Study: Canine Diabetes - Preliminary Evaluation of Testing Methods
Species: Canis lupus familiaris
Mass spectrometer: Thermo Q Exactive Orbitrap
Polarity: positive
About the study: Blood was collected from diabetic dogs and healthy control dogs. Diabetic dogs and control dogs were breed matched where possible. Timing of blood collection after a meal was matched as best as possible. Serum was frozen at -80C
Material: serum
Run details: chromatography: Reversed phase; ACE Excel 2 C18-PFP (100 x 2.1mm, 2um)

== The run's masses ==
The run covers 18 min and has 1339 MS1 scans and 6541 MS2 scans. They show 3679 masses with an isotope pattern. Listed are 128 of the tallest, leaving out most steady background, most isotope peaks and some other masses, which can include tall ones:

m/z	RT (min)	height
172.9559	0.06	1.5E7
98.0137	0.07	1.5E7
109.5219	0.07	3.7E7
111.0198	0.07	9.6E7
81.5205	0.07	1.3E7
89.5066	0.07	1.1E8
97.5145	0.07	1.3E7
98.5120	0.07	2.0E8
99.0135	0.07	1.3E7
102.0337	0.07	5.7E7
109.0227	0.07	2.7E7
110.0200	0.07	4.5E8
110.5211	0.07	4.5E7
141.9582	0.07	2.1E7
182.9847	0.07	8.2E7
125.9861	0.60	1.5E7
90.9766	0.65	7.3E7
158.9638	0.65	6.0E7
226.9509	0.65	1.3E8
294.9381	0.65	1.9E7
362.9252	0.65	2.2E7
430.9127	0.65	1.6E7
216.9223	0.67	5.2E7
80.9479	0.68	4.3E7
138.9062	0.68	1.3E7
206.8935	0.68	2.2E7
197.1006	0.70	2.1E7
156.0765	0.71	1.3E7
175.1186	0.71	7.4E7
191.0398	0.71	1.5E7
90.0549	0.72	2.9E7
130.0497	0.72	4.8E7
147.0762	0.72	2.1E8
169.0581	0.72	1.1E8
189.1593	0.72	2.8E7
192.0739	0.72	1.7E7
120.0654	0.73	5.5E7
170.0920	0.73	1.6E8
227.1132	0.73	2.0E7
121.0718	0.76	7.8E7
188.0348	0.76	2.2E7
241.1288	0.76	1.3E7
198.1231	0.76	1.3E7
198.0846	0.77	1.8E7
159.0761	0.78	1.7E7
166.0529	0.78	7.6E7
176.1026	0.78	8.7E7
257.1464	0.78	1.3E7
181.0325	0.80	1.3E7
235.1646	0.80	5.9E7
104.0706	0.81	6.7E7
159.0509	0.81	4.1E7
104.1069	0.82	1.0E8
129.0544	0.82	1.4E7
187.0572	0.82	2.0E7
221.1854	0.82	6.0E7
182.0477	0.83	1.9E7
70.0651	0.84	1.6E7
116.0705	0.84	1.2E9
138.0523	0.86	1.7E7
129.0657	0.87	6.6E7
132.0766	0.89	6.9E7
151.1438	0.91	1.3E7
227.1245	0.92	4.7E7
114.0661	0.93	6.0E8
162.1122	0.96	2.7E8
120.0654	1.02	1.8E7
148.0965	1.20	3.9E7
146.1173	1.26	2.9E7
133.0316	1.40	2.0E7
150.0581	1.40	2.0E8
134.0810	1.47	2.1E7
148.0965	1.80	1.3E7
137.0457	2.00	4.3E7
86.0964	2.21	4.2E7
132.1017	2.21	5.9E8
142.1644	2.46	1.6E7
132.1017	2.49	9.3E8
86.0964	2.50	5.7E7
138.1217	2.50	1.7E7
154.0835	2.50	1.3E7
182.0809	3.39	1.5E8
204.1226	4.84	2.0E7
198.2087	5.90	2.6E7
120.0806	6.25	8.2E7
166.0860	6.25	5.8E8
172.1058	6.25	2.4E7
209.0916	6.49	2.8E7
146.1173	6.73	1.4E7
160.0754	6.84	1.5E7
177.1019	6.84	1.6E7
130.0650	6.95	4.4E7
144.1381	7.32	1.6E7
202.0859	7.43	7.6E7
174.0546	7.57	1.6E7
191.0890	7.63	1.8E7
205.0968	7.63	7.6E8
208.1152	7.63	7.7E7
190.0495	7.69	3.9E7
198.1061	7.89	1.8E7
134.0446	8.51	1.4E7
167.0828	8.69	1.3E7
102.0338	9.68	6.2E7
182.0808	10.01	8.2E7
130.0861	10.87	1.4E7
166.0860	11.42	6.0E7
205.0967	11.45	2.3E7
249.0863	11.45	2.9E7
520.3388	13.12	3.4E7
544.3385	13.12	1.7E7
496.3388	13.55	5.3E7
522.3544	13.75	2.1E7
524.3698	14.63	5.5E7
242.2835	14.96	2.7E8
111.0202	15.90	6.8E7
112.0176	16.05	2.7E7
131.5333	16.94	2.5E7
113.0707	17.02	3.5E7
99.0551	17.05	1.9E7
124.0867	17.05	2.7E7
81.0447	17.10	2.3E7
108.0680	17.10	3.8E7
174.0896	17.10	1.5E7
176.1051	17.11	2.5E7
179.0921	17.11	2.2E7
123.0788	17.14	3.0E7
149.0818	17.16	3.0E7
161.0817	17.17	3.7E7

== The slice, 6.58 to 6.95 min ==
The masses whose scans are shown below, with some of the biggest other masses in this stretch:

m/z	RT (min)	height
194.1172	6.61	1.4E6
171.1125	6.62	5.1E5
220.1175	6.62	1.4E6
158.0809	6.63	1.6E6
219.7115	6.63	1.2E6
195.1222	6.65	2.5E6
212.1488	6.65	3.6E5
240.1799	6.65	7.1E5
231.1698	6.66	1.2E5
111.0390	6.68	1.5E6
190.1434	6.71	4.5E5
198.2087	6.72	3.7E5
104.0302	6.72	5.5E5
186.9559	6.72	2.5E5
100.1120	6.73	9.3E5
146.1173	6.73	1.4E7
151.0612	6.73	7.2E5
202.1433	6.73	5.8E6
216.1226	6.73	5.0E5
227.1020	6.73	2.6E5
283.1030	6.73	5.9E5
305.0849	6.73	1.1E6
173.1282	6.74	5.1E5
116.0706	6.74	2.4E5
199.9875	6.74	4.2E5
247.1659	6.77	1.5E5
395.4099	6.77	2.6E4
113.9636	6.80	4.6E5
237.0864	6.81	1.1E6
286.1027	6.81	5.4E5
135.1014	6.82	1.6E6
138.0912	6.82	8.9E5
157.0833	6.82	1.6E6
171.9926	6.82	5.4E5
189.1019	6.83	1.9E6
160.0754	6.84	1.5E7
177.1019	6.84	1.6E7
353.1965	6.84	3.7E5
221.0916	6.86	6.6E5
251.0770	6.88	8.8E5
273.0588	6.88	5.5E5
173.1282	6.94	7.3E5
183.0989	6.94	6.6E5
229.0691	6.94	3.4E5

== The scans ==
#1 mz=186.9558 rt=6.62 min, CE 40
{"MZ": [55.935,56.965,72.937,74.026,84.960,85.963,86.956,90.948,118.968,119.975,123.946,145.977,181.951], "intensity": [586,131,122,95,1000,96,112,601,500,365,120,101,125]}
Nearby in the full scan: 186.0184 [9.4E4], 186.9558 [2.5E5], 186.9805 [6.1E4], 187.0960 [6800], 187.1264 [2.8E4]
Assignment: Likely inorganic or metal-containing ion. (p = 0.80)

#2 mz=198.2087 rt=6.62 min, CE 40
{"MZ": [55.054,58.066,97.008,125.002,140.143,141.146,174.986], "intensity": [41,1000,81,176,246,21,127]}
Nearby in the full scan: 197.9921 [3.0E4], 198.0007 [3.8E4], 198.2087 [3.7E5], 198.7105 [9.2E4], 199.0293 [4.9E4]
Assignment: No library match. No confident formula.

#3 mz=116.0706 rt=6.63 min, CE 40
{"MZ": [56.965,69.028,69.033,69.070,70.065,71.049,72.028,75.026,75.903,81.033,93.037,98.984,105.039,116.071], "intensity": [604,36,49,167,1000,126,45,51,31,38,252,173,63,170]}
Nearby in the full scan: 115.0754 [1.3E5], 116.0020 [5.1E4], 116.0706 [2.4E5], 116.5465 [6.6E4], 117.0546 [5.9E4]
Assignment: The ion is C5H10NO2+. May be an in-source fragment.

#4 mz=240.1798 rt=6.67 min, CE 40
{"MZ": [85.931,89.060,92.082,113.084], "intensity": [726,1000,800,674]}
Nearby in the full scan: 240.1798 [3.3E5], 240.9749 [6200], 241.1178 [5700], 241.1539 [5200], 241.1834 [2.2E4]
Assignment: The ion is C10H26NO5+. (p = 0.97). Likely class: Organooxygen compounds. A better scan would help confirm this.
Annotated peaks:
  89.060 C4H9O2+

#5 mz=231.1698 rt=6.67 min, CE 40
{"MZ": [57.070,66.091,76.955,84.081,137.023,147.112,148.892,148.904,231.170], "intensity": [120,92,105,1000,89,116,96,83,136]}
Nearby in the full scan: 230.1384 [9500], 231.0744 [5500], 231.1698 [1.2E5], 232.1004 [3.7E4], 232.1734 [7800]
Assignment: [M+H]+ of C11H22N2O3; a weak lead is Lys-C5:0, CCCCC(=O)NC(CCCCN)C(=O)O or something close to it. The candidate was generated in silico. (p = 0.51). Likely class: Carboxylic acids and derivatives.
Annotated peaks:
  57.070 C4H9+ (loss of C7H14N2O3)
  84.081 C5H10N+ (loss of C6H13NO3)
  147.112 C6H15N2O2+ (loss of C5H8O)
  231.170 precursor

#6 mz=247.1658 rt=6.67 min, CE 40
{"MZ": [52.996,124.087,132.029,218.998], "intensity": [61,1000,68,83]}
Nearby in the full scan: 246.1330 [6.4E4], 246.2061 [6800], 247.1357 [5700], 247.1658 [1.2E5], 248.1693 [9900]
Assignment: Ion formula probably C12H19N6+. A better scan would help confirm this. (p = 0.73).
Annotated peaks:
  124.087 C6H10N3+ (loss of C6H9N3)

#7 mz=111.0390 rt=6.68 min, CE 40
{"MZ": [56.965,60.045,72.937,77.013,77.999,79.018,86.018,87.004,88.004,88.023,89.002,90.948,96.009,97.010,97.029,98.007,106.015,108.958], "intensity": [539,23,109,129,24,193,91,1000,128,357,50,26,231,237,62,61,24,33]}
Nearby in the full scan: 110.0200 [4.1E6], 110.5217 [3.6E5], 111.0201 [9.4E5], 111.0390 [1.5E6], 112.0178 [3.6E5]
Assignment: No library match. No confident formula. The spectrum may be mixed.

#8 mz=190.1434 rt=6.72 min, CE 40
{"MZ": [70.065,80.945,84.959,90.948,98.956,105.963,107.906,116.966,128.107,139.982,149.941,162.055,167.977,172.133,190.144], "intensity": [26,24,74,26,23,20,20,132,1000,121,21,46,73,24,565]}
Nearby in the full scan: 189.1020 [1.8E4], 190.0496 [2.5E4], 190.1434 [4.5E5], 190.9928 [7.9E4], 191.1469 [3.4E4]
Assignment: The ion is C9H20NO3+. (p = 0.92).
Annotated peaks:
  128.107 C7H14NO+ (loss of C2H6O2)
  190.144 precursor

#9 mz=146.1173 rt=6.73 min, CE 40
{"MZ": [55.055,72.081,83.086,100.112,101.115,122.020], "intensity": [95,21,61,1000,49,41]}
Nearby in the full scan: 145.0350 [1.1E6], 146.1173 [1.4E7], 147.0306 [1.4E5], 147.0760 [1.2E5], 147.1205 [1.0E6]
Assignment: The ion is C7H16NO2+. (p = 1.00). Likely class: Carboxylic acids and derivatives.
Annotated peaks:
  55.055 C4H7+ (loss of C3H9NO2)
  83.086 C6H11+ (loss of CH5NO2)
  100.112 C6H14N+ (loss of CH2O2)

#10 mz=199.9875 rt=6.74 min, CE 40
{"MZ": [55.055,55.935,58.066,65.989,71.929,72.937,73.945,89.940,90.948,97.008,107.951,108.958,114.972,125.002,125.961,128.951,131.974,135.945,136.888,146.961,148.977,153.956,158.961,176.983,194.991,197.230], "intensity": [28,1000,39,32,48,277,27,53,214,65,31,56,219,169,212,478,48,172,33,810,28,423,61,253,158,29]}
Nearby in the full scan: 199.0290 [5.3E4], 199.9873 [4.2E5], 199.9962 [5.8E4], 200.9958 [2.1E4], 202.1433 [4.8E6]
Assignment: Likely inorganic or metal-containing ion. (p = 0.80)

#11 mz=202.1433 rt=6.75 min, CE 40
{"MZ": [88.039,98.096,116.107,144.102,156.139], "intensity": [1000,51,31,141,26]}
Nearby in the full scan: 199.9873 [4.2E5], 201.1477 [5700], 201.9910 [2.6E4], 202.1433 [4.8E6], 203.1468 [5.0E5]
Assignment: C10H20NO3+; most likely C10H19NO3 as [M+H]+. No structure assigned. (p = 0.96).
Possible structures for C10H19NO3 [M+H]+ (probability):
  CC(=O)CCNC(CC(C)C)C(=O)O (in silico): 0.21
  something else: 0.79
Annotated peaks:
  88.039 C3H6NO2+ (loss of C7H14O)
  98.096 C6H12N+ (loss of C4H8O3)
  144.102 C7H14NO2+ (loss of C3H6O)

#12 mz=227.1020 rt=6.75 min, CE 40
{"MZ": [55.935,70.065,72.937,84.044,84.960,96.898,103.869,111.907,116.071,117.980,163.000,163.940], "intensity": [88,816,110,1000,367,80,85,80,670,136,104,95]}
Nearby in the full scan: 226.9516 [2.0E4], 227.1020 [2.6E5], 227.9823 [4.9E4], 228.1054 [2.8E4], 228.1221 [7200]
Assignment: The ion is C10H15N2O4+. (p = 1.00). Likely class: Carboxylic acids and derivatives.
Annotated peaks:
  70.065 C4H8N+ (loss of C6H7NO4)
  84.044 C4H6NO+ (loss of C6H9NO3)
  116.071 C5H10NO2+ (loss of C5H5NO2)

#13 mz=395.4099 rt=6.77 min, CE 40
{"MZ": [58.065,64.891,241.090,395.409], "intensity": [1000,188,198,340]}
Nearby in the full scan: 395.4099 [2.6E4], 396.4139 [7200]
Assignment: [M+H]+ of C24H50N4; a weak lead is HALS: 61260-55-7, CC1(C)CC(NCCCCCCNC2CC(C)(C)NC(C)(C)C2)CC(C)(C)N1 or something close to it. (p = 0.60).
Possible structures for C24H50N4 [M+H]+ (probability):
  HALS: 61260-55-7, CC1(C)CC(NCCCCCCNC2CC(C)(C)NC(C)(C)C2)CC(C)(C)N1: 0.38
  1,1-bis(2,2,6,6-tetramethylpiperidin-4-yl)hexylhydrazine, CCCCCC(NN)(C1CC(C)(C)NC(C)(C)C1)C1CC(C)(C)NC(C)(C)C1: 0.05
  something else: 0.57
Annotated peaks:
  58.065 C3H8N+
  395.409 precursor

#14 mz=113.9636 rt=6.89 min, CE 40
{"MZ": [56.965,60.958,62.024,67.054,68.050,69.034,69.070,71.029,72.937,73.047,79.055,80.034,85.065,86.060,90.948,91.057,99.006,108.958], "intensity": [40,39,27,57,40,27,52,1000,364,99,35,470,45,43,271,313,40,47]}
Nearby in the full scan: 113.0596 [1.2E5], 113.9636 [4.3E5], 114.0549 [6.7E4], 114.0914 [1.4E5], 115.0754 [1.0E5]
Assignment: Probably not a sample metabolite as such: iron adduct ion, FeC2H4NO+. A better scan would help confirm this. (p = 0.95)

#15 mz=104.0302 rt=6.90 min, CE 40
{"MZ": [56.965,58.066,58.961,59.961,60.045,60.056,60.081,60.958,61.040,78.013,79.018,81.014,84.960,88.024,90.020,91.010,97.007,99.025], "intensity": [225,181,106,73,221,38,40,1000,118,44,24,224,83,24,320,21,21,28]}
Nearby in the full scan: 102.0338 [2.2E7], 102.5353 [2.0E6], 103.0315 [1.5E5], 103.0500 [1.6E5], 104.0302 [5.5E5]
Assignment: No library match. No confident formula.

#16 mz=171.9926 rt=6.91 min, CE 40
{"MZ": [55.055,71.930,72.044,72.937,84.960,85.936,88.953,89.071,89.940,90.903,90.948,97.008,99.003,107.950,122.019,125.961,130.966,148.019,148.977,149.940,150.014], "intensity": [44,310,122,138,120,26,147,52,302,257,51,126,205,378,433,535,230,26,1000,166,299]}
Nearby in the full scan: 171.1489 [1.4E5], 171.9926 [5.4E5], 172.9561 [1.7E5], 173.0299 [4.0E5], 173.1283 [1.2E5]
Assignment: Likely inorganic or metal-containing ion. (p = 0.80)

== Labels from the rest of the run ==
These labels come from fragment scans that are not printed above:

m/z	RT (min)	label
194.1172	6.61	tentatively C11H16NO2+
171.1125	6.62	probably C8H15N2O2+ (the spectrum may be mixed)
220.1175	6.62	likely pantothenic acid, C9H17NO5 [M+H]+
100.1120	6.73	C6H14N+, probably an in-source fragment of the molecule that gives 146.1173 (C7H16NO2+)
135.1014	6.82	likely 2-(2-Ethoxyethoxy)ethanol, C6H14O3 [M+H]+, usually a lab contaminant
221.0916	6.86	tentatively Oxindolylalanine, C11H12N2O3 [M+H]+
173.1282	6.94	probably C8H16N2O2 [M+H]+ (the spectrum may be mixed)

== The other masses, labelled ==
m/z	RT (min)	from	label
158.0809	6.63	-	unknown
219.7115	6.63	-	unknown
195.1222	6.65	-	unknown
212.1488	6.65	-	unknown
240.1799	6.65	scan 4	probably C10H26NO5+
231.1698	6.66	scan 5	tentatively Lys-C5:0 or an isomer, C11H22N2O3 [M+H]+
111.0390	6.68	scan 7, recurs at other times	unknown (perhaps background, or a peak's tail)
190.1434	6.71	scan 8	C9H20NO3+
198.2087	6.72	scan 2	unknown
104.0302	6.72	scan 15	unknown
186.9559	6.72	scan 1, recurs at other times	probably an inorganic or metal-containing ion (perhaps background, or a peak's tail)
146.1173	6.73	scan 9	C7H16NO2+
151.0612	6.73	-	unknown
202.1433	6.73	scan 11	probably C10H19NO3 [M+H]+
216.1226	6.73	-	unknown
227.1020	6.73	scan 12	C10H15N2O4+
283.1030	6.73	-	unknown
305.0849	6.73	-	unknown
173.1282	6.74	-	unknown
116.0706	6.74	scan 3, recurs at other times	probably C5H10NO2+ (perhaps background, or a peak's tail)
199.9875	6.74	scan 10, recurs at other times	probably an inorganic or metal-containing ion (perhaps background, or a peak's tail)
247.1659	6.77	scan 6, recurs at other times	tentatively C12H19N6+ (perhaps background, or a peak's tail)
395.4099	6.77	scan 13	tentatively HALS: 61260-55-7 or an isomer, C24H50N4 [M+H]+, usually a lab contaminant
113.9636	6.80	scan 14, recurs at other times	probably an iron adduct ion (perhaps background, or a peak's tail)
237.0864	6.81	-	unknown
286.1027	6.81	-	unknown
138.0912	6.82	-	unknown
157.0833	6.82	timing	probably [M+Na]+ of the molecule that gives 135.1014 (likely 2-(2-Ethoxyethoxy)ethanol), usually a lab contaminant
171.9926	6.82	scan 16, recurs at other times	probably an inorganic or metal-containing ion (perhaps background, or a peak's tail)
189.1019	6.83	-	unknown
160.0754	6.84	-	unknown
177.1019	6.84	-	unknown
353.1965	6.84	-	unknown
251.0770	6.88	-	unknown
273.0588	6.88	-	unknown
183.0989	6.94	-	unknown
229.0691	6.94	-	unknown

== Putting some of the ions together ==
- At 6.82 min, 2 masses probably come from one molecule, likely 2-(2-Ethoxyethoxy)ethanol (C6H14O3), usually a lab contaminant: 135.1014 [M+H]+ and 157.0833 [M+Na]+.